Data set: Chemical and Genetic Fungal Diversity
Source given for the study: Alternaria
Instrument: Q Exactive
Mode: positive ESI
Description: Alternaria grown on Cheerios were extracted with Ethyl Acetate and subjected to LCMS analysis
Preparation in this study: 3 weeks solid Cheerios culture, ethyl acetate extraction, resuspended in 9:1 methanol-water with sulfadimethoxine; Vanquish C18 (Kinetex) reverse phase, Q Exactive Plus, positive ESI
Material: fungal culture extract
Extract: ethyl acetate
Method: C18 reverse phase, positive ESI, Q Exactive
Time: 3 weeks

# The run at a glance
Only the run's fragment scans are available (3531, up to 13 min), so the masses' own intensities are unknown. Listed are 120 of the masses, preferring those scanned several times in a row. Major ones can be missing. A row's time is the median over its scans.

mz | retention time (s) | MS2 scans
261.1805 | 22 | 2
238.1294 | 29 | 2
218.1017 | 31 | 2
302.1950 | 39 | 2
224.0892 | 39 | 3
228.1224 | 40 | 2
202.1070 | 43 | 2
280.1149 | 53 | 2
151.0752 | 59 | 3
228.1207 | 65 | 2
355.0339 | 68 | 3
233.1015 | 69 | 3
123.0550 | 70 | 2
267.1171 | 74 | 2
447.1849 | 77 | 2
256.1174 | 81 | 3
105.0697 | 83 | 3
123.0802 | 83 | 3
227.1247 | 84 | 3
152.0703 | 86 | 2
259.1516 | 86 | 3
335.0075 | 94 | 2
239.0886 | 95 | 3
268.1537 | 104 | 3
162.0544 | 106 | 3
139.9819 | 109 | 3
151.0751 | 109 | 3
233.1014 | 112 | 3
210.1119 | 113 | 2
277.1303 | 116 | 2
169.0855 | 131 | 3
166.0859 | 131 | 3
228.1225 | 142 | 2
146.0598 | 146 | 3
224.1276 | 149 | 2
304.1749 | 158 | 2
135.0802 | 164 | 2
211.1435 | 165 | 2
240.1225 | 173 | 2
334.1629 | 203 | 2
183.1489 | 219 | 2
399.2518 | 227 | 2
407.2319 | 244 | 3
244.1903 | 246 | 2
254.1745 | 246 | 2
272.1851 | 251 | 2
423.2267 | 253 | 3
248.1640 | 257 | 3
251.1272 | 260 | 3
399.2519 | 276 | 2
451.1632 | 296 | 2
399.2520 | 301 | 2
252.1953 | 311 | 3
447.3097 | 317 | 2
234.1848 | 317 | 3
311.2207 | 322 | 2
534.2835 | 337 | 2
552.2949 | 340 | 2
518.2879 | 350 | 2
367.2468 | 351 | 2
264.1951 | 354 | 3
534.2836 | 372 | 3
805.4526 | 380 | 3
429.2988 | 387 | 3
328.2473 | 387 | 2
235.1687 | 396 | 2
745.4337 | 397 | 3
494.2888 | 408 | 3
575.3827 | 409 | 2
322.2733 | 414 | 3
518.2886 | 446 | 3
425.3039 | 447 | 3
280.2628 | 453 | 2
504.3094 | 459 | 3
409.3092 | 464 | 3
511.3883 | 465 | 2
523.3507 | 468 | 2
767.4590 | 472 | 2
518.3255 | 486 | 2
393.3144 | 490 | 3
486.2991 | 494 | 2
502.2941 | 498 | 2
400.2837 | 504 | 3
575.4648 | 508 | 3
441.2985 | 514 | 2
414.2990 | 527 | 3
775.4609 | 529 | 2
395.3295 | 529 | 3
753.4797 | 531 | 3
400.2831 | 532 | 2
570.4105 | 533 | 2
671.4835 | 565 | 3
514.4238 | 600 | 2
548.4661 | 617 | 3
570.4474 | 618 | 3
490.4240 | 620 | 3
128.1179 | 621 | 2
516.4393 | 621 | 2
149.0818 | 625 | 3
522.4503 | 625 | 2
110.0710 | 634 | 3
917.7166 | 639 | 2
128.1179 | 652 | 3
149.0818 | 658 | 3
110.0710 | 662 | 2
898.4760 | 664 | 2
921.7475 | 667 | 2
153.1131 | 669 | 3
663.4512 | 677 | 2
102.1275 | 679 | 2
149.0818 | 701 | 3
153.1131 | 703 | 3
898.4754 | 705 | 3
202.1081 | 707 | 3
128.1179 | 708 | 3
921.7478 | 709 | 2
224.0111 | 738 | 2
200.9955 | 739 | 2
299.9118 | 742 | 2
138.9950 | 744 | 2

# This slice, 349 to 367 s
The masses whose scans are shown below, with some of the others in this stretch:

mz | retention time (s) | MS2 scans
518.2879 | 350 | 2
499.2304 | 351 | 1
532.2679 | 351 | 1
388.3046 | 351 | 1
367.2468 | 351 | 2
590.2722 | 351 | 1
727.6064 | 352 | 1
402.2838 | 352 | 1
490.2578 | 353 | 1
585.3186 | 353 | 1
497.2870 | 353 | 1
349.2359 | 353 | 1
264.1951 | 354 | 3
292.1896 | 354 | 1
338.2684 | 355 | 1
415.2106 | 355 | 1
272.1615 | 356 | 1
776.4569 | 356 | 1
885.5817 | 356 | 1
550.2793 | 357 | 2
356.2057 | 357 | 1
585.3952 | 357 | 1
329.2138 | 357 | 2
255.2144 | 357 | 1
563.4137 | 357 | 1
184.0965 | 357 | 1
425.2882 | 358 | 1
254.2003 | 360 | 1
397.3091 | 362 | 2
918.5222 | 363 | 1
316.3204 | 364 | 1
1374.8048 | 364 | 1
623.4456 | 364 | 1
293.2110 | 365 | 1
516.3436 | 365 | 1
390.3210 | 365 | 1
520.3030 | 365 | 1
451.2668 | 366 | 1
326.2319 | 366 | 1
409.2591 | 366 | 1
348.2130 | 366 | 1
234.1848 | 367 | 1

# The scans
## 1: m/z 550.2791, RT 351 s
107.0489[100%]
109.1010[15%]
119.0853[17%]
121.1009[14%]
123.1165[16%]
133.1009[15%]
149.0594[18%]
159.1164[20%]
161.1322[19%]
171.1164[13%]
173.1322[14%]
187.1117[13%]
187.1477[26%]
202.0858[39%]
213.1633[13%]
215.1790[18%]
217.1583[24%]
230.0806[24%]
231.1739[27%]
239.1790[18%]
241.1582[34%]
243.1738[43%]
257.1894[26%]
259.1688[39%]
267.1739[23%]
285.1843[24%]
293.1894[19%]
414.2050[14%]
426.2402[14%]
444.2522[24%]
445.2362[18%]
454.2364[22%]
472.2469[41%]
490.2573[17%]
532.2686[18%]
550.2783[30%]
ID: Tentative composition C32H40NO7+. Another ion of the same compound would help confirm this.
Peak formulas, by exact mass:
  107.0489: C7H7O+
  109.1010: C8H13+
  119.0853: C9H11+
  121.1009: C9H13+
  123.1165: C9H15+
  133.1009: C10H13+
  149.0594: C9H9O2+
  159.1164: C12H15+
  161.1322: C12H17+
  171.1164: C13H15+
  173.1322: C13H17+
  187.1117: C13H15O+
  187.1477: C14H19+
  202.0858: C12H12NO2+
  213.1633: C16H21+
  215.1790: C16H23+
  217.1583: C15H21O+
  230.0806: C13H12NO3+
  231.1739: C16H23O+
  239.1790: C18H23+
  241.1582: C17H21O+
  243.1738: C17H23O+
  257.1894: C18H25O+
  259.1688: C17H23O2+
  267.1739: C19H23O+
  285.1843: C19H25O2+
  293.1894: C21H25O+
  414.2050: C27H28NO3+
  426.2402: C26H34O5+•
  444.2522: C29H34NO3+
  445.2362: C29H33O4+
  454.2364: C30H32NO3+
  472.2469: C30H34NO4+ (loss of C2H6O3)
  490.2573: C30H36NO5+ (loss of C2H4O2)
  532.2686: C32H38NO6+ (loss of H2O)
  550.2783: C32H40NO7+ (precursor)

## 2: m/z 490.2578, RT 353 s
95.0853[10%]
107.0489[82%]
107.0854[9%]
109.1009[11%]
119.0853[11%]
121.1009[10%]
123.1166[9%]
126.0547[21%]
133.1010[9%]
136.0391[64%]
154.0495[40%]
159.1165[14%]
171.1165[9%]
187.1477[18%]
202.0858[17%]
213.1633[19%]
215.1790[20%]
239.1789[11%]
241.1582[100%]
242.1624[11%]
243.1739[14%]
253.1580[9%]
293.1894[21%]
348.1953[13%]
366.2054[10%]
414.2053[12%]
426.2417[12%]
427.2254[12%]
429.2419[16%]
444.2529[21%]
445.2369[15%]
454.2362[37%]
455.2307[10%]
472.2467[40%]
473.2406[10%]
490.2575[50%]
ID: The ion is C30H36NO5+.
Peak formulas, by exact mass:
  95.0853: C7H11+
  107.0489: C7H7O+
  107.0854: C8H11+
  109.1009: C8H13+
  119.0853: C9H11+
  121.1009: C9H13+
  123.1166: C9H15+
  126.0547: C6H8NO2+
  133.1010: C10H13+
  136.0391: C7H6NO2+
  154.0495: C7H8NO3+
  159.1165: C12H15+
  171.1165: C13H15+
  187.1477: C14H19+
  202.0858: C12H12NO2+
  213.1633: C16H21+
  215.1790: C16H23+
  239.1789: C18H23+
  241.1582: C17H21O+
  243.1739: C17H23O+
  253.1580: C18H21O+
  293.1894: C21H25O+
  348.1953: C23H26NO2+
  366.2054: C23H28NO3+
  414.2053: C27H28NO3+ (loss of C3H8O2)
  426.2417: C29H32NO2+ (loss of CH2O2 + H2O)
  427.2254: C29H31O3+ (loss of CH5NO2)
  429.2419: C29H33O3+ (loss of CH3NO2)
  444.2529: C29H34NO3+ (loss of CH2O2)
  445.2369: C29H33O4+ (loss of CH3NO)
  454.2362: C30H32NO3+ (loss of 2 H2O)
  472.2467: C30H34NO4+ (loss of H2O)
  490.2575: C30H36NO5+ (precursor)

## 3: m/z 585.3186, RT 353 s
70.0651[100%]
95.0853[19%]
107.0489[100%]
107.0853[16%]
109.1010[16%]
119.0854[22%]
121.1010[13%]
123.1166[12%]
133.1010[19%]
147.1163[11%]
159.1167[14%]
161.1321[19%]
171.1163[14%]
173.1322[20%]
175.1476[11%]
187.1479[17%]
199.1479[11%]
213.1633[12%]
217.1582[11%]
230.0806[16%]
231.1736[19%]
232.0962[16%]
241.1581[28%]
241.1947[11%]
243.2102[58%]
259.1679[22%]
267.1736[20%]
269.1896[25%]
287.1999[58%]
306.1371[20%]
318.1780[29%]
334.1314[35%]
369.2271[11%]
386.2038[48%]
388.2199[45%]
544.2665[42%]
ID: Low-mass fragments fit 173.1322 C13H17+, 171.1163 C13H15+, 161.1321 C12H17+, 159.1167 C12H15+, 147.1163 C11H15+, 133.1010 C10H13+, 123.1166 C9H15+, 121.1010 C9H13+, 119.0854 C9H11+, 109.1010 C8H13+, 107.0853 C8H11+, 107.0489 C7H7O+, 95.0853 C7H11+, 70.0651 C4H8N+.

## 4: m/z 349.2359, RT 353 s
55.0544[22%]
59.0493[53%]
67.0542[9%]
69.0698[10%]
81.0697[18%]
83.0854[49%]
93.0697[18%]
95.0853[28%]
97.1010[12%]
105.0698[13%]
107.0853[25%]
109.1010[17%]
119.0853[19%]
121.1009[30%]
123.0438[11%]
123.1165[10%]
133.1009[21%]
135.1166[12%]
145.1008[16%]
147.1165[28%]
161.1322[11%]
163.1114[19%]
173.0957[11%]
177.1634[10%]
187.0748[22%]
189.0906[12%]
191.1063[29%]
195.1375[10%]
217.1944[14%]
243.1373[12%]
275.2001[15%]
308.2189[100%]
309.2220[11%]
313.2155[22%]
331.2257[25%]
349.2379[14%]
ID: The ion is C21H33O4+.
Peak formulas, by exact mass:
  55.0544: C4H7+
  59.0493: C3H7O+
  67.0542: C5H7+
  69.0698: C5H9+
  81.0697: C6H9+
  83.0854: C6H11+
  93.0697: C7H9+
  95.0853: C7H11+
  97.1010: C7H13+
  105.0698: C8H9+
  107.0853: C8H11+
  109.1010: C8H13+
  119.0853: C9H11+
  121.1009: C9H13+
  123.0438: C7H7O2+
  123.1165: C9H15+
  133.1009: C10H13+
  135.1166: C10H15+
  145.1008: C11H13+
  147.1165: C11H15+
  161.1322: C12H17+
  163.1114: C11H15O+
  173.0957: C12H13O+
  177.1634: C13H21+
  187.0748: C12H11O2+
  189.0906: C12H13O2+
  191.1063: C12H15O2+
  195.1375: C12H19O2+
  217.1944: C16H25+
  275.2001: C18H27O2+ (loss of C3H6O2)
  313.2155: C21H29O2+ (loss of 2 H2O)
  331.2257: C21H31O3+ (loss of H2O)
  349.2379: C21H33O4+ (precursor)

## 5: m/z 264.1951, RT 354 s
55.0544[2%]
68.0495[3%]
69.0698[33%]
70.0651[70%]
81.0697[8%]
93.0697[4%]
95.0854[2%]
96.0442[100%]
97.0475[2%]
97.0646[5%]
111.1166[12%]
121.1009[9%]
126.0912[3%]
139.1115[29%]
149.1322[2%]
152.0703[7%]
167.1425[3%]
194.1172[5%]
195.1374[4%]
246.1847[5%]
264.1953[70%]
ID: The ion is C16H26NO2+.
Peak formulas, by exact mass:
  69.0698: C5H9+
  70.0651: C4H8N+
  81.0697: C6H9+
  96.0442: C5H6NO+
  97.0646: C6H9O+
  111.1166: C8H15+
  121.1009: C9H13+
  139.1115: C9H15O+
  152.0703: C8H10NO2+
  194.1172: C11H16NO2+ (loss of C5H10)
  246.1847: C16H24NO+ (loss of H2O)
  264.1953: C16H26NO2+ (precursor)

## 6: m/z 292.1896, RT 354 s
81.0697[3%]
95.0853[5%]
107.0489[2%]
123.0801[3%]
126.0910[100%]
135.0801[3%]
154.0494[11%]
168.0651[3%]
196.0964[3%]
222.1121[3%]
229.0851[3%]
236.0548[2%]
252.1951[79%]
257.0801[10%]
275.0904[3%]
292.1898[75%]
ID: C17H26NO3+; most likely C17H25NO3 as [M+H]+. No structure assigned.
Peak formulas, by exact mass:
  95.0853: C7H11+
  126.0910: C7H12NO+
  154.0494: C7H8NO3+
  292.1898: C17H26NO3+ (precursor)

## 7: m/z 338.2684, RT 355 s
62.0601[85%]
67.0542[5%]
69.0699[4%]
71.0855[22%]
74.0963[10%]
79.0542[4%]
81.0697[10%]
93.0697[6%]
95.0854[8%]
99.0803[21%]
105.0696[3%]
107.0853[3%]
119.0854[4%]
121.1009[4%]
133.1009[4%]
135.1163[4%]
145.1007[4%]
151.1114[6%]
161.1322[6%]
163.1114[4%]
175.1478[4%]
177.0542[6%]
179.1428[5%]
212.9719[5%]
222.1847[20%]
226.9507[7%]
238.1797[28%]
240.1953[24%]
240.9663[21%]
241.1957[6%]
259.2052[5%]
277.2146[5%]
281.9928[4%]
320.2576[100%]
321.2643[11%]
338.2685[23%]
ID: Probably NAE 18:3;O, C20H35NO3, as [M+H]+.
Peak formulas, by exact mass:
  62.0601: C2H8NO+
  67.0542: C5H7+
  71.0855: C5H11+
  74.0963: C4H12N+
  81.0697: C6H9+
  93.0697: C7H9+
  95.0854: C7H11+
  99.0803: C6H11O+
  119.0854: C9H11+
  121.1009: C9H13+
  133.1009: C10H13+
  135.1163: C10H15+
  151.1114: C10H15O+
  161.1322: C12H17+
  179.1428: C12H19O+
  222.1847: C14H24NO+
  238.1797: C14H24NO2+
  240.1953: C14H26NO2+ (loss of C6H10O)
  259.2052: C18H27O+
  277.2146: C18H29O2+ (loss of C2H7NO)
  320.2576: C20H34NO2+ (loss of H2O)
  321.2643: C20H35NO2+•
  338.2685: C20H36NO3+ (precursor)

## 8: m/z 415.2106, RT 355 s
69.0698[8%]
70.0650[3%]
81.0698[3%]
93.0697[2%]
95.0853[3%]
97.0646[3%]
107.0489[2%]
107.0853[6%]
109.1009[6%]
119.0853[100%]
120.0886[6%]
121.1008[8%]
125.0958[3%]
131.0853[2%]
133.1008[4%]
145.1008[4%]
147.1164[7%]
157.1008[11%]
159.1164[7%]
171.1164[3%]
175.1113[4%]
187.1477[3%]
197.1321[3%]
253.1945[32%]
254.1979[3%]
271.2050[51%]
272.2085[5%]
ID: Tentative composition C24H31O6+.
Peak formulas, by exact mass:
  69.0698: C5H9+
  107.0853: C8H11+
  109.1009: C8H13+
  119.0853: C9H11+
  121.1008: C9H13+
  133.1008: C10H13+
  145.1008: C11H13+
  147.1164: C11H15+
  157.1008: C12H13+
  159.1164: C12H15+
  253.1945: C19H25+
  271.2050: C19H27O+

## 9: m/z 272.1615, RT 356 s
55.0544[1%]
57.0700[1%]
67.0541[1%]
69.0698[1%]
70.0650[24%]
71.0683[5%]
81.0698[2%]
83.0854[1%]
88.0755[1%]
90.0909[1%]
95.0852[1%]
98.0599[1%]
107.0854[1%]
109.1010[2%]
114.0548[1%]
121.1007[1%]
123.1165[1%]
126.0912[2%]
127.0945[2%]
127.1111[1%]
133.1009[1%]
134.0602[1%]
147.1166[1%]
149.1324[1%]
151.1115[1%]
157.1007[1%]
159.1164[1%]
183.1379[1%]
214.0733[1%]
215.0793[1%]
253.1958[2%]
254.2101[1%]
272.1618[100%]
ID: C15H23NNaO2+; most likely C15H23NO2 as [M+Na]+. No structure assigned. Another ion of the same compound would help confirm this.
Peak formulas, by exact mass:
  57.0700: C4H9+
  70.0650: C4H8N+
  81.0698: C6H9+
  95.0852: C7H11+
  109.1010: C8H13+
  126.0912: C7H12NO+
  133.1009: C10H13+
  272.1618: C15H23NNaO2+ (precursor)

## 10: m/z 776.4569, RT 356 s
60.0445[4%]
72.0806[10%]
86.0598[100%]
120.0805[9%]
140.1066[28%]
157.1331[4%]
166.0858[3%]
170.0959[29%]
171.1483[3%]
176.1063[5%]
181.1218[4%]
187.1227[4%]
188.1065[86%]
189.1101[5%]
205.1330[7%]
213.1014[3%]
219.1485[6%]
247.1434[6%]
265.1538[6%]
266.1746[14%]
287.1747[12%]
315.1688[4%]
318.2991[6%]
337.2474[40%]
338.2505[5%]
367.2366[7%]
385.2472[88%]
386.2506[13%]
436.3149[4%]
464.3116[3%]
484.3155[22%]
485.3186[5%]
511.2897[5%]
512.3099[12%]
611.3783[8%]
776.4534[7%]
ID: Low-mass fragments fit 170.0959 C12H12N+, 140.1066 C8H14NO+, 120.0805 C8H10N+, 86.0598 C4H8NO+, 72.0806 C4H10N+.

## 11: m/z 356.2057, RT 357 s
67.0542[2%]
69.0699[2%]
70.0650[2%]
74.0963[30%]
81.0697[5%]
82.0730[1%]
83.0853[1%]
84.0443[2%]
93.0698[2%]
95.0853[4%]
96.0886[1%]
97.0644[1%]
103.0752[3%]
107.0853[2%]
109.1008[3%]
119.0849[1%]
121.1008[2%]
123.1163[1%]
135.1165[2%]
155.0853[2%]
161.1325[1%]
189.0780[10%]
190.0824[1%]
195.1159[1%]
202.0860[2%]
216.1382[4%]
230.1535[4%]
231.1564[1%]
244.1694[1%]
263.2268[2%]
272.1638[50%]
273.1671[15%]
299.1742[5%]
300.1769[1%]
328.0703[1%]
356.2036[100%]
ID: Formula candidates: C18H30NO6+ 0.30. Low-mass fragments fit 109.1008 C8H13+, 103.0752 C5H11O2+, 95.0853 C7H11+, 81.0697 C6H9+, 74.0963 C4H12N+.

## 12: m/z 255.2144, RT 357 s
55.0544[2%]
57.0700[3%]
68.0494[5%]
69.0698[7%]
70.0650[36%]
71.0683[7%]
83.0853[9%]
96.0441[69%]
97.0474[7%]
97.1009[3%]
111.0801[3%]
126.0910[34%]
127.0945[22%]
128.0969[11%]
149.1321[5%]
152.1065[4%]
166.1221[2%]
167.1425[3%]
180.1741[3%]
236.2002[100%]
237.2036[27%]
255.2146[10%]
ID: Tentative composition C15H28NO2+. What was isolated is the M+1 isotope of that ion.

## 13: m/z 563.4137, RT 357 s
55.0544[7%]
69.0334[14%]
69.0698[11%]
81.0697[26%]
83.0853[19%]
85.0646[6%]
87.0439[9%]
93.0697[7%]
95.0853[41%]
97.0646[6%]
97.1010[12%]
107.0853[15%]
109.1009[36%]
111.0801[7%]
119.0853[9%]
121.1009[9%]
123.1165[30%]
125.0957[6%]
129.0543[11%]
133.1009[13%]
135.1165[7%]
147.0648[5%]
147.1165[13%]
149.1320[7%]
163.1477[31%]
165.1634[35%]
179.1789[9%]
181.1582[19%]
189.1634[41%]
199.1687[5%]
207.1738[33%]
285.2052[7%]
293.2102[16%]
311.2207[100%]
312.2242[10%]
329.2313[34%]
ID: Tentative composition C30H59O9+. Another ion of the same compound would help confirm this.
Peak formulas, by exact mass:
  55.0544: C4H7+
  69.0334: C4H5O+
  69.0698: C5H9+
  81.0697: C6H9+
  83.0853: C6H11+
  85.0646: C5H9O+
  87.0439: C4H7O2+
  93.0697: C7H9+
  95.0853: C7H11+
  97.0646: C6H9O+
  97.1010: C7H13+
  107.0853: C8H11+
  109.1009: C8H13+
  111.0801: C7H11O+
  119.0853: C9H11+
  121.1009: C9H13+
  123.1165: C9H15+
  125.0957: C8H13O+
  129.0543: C6H9O3+
  133.1009: C10H13+
  135.1165: C10H15+
  147.0648: C6H11O4+
  147.1165: C11H15+
  149.1320: C11H17+
  163.1477: C12H19+
  165.1634: C12H21+
  179.1789: C13H23+
  181.1582: C12H21O+
  189.1634: C14H21+
  199.1687: C12H23O2+
  207.1738: C14H23O+
  285.2052: C16H29O4+
  293.2102: C18H29O3+
  329.2313: C18H33O5+

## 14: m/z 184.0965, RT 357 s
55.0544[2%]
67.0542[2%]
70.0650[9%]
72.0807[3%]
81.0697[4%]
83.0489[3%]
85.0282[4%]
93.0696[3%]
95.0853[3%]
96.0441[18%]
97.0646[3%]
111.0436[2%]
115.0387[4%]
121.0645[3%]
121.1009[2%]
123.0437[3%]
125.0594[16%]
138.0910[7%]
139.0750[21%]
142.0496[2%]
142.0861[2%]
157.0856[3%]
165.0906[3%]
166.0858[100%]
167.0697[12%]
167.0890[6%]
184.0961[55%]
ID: C9H14NO3+; most likely C9H13NO3 as [M+H]+. No structure assigned.
Peak formulas, by exact mass:
  70.0650: C4H8N+
  81.0697: C6H9+
  96.0441: C5H6NO+ (loss of C4H8O2)
  115.0387: C5H7O3+ (loss of C4H7N)
  125.0594: C7H9O2+ (loss of C2H5NO)
  138.0910: C8H12NO+ (loss of CH2O2)
  139.0750: C8H11O2+ (loss of CH3NO)
  166.0858: C9H12NO2+ (loss of H2O)
  167.0697: C9H11O3+ (loss of NH3)
  184.0961: C9H14NO3+ (precursor)
Candidates for C9H13NO3 [M+H]+, with the chance of each:
  0.16 3-Aipta, CC(=O)C1=C(O)C(C(C)C)NC1=O
  0.84 not listed

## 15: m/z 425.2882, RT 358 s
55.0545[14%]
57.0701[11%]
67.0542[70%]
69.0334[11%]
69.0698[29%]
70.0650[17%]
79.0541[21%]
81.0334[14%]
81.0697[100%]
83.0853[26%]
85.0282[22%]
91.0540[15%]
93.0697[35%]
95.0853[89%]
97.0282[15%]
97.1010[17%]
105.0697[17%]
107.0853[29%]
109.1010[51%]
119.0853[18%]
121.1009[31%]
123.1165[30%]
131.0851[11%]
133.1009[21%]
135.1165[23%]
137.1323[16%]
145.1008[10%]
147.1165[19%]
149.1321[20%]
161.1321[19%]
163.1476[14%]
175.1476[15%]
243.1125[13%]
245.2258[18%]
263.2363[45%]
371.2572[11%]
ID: Precursor loses 3 H2O to 371.2572, C6H10O5 to 263.2363, C6H12O6 to 245.2258. Low-mass fragments fit 163.1476 C12H19+, 161.1321 C12H17+, 149.1321 C11H17+, 147.1165 C11H15+, 145.1008 C11H13+, 137.1323 C10H17+, 135.1165 C10H15+, 133.1009 C10H13+, 131.0851 C10H11+, 123.1165 C9H15+, 121.1009 C9H13+, 119.0853 C9H11+, 109.1010 C8H13+, 107.0853 C8H11+, 105.0697 C8H9+, 97.1010 C7H13+, 97.0282 C5H5O2+, 95.0853 C7H11+, 93.0697 C7H9+, 91.0540 C7H7+, 85.0282 C4H5O2+, 83.0853 C6H11+, 81.0697 C6H9+, 81.0334 C5H5O+, 79.0541 C6H7+, 70.0650 C4H8N+, 69.0698 C5H9+, 69.0334 C4H5O+, 67.0542 C5H7+, 57.0701 C4H9+, 55.0545 C4H7+.

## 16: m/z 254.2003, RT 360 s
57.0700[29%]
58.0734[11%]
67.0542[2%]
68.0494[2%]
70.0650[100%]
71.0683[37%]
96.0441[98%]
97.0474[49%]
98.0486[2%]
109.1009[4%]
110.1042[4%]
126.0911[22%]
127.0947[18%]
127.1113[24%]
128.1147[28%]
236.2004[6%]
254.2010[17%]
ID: No confident match or formula.

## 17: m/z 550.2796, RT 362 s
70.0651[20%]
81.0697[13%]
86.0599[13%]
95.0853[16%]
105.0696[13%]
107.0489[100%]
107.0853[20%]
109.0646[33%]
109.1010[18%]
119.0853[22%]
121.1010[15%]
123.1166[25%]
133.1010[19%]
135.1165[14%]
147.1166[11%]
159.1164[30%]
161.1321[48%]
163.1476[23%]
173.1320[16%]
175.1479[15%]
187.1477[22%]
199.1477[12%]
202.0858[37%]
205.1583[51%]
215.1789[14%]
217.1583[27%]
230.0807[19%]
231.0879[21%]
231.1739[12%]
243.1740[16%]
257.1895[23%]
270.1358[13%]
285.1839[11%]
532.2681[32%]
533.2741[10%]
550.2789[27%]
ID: Tentative composition C32H40NO7+. Another ion of the same compound would help confirm this.
Peak formulas, by exact mass:
  70.0651: C4H8N+
  81.0697: C6H9+
  86.0599: C4H8NO+
  95.0853: C7H11+
  105.0696: C8H9+
  107.0489: C7H7O+
  107.0853: C8H11+
  109.0646: C7H9O+
  109.1010: C8H13+
  119.0853: C9H11+
  121.1010: C9H13+
  123.1166: C9H15+
  133.1010: C10H13+
  135.1165: C10H15+
  147.1166: C11H15+
  159.1164: C12H15+
  161.1321: C12H17+
  163.1476: C12H19+
  173.1320: C13H17+
  175.1479: C13H19+
  187.1477: C14H19+
  199.1477: C15H19+
  202.0858: C12H12NO2+
  205.1583: C14H21O+
  215.1789: C16H23+
  217.1583: C15H21O+
  230.0807: C13H12NO3+
  231.0879: C13H13NO3+•
  231.1739: C16H23O+
  243.1740: C17H23O+
  257.1895: C18H25O+
  285.1839: C19H25O2+
  532.2681: C32H38NO6+ (loss of H2O)
  550.2789: C32H40NO7+ (precursor)

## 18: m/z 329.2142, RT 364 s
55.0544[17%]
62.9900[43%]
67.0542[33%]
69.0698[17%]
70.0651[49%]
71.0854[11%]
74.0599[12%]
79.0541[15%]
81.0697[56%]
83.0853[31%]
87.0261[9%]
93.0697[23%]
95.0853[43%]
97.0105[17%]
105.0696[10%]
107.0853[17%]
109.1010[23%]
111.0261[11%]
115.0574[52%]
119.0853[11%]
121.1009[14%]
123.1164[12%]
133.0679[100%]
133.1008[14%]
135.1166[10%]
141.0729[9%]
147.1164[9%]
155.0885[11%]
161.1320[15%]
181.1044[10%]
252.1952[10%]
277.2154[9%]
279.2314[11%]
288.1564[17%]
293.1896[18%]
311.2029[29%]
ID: Precursor loses H2O to 311.2029. Low-mass fragments fit 135.1166 C10H15+, 123.1164 C9H15+, 121.1009 C9H13+, 119.0853 C9H11+, 109.1010 C8H13+, 107.0853 C8H11+, 105.0696 C8H9+, 95.0853 C7H11+, 93.0697 C7H9+, 83.0853 C6H11+, 81.0697 C6H9+, 79.0541 C6H7+, 74.0599 C3H8NO+, 71.0854 C5H11+, 70.0651 C4H8N+, 69.0698 C5H9+, 67.0542 C5H7+, 55.0544 C4H7+.

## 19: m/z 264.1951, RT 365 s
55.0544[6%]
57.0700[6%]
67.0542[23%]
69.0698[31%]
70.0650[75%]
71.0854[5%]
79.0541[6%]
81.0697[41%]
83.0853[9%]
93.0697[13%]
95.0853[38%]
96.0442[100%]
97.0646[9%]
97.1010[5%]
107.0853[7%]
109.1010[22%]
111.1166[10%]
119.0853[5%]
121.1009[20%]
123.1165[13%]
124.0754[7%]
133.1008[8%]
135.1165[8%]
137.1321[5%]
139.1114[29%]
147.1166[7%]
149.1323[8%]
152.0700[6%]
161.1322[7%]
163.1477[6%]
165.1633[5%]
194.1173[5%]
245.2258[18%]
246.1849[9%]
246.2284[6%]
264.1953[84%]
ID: The ion is C16H26NO2+.
Peak formulas, by exact mass:
  55.0544: C4H7+
  57.0700: C4H9+
  67.0542: C5H7+
  69.0698: C5H9+
  70.0650: C4H8N+
  71.0854: C5H11+
  79.0541: C6H7+
  81.0697: C6H9+
  83.0853: C6H11+
  93.0697: C7H9+
  95.0853: C7H11+
  96.0442: C5H6NO+
  97.0646: C6H9O+
  97.1010: C7H13+
  107.0853: C8H11+
  109.1010: C8H13+
  111.1166: C8H15+
  119.0853: C9H11+
  121.1009: C9H13+
  123.1165: C9H15+
  124.0754: C7H10NO+
  133.1008: C10H13+
  135.1165: C10H15+
  137.1321: C10H17+
  139.1114: C9H15O+
  147.1166: C11H15+
  149.1323: C11H17+
  152.0700: C8H10NO2+
  161.1322: C12H17+
  163.1477: C12H19+
  165.1633: C12H21+ (loss of C4H5NO2)
  194.1173: C11H16NO2+ (loss of C5H10)
  246.1849: C16H24NO+ (loss of H2O)
  264.1953: C16H26NO2+ (precursor)

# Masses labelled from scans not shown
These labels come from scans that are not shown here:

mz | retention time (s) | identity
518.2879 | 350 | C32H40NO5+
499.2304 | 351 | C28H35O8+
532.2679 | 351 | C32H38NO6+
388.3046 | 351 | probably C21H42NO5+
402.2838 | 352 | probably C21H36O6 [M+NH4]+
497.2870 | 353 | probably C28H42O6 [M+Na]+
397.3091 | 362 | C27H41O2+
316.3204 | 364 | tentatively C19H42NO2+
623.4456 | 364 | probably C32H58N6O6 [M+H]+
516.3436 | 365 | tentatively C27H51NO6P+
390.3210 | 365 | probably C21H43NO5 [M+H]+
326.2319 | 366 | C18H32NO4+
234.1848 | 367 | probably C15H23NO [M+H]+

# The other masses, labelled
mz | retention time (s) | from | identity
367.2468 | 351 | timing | probably [M+H-H2O]+ of the molecule that gives 402.2838 (C21H36O6)
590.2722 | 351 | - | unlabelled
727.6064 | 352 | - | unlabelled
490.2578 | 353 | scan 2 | C30H36NO5+
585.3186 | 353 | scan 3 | unlabelled
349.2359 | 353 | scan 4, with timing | probably [M+H-2H2O]+ of the molecule that gives 402.2838 (C21H36O6)
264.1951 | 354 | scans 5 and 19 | C16H26NO2+
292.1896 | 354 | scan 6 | probably C17H25NO3 [M+H]+
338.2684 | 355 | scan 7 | likely NAE 18:3;O, C20H35NO3 [M+H]+
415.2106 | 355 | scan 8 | tentatively C24H31O6+
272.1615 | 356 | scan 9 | probably C15H23NO2 [M+Na]+
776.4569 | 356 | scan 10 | unlabelled
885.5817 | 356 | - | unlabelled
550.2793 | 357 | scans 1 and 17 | tentatively C32H40NO7+
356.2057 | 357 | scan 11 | unlabelled
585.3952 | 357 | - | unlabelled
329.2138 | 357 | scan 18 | unlabelled
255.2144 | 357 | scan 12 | perhaps an isotope peak of C15H28NO2+
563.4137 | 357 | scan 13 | tentatively C30H59O9+
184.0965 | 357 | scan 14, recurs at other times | probably C9H13NO3 [M+H]+ (perhaps background, or a peak's tail)
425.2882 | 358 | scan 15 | unlabelled
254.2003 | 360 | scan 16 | unlabelled
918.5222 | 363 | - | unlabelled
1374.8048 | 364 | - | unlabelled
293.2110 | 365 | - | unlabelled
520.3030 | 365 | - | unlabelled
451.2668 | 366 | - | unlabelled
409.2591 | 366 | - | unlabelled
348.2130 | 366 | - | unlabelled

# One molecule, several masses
- At 352 s, 3 masses probably come from one molecule, C21H36O6: 402.2838 [M+NH4]+, 367.2468 [M+H-H2O]+ and 349.2359 [M+H-2H2O]+.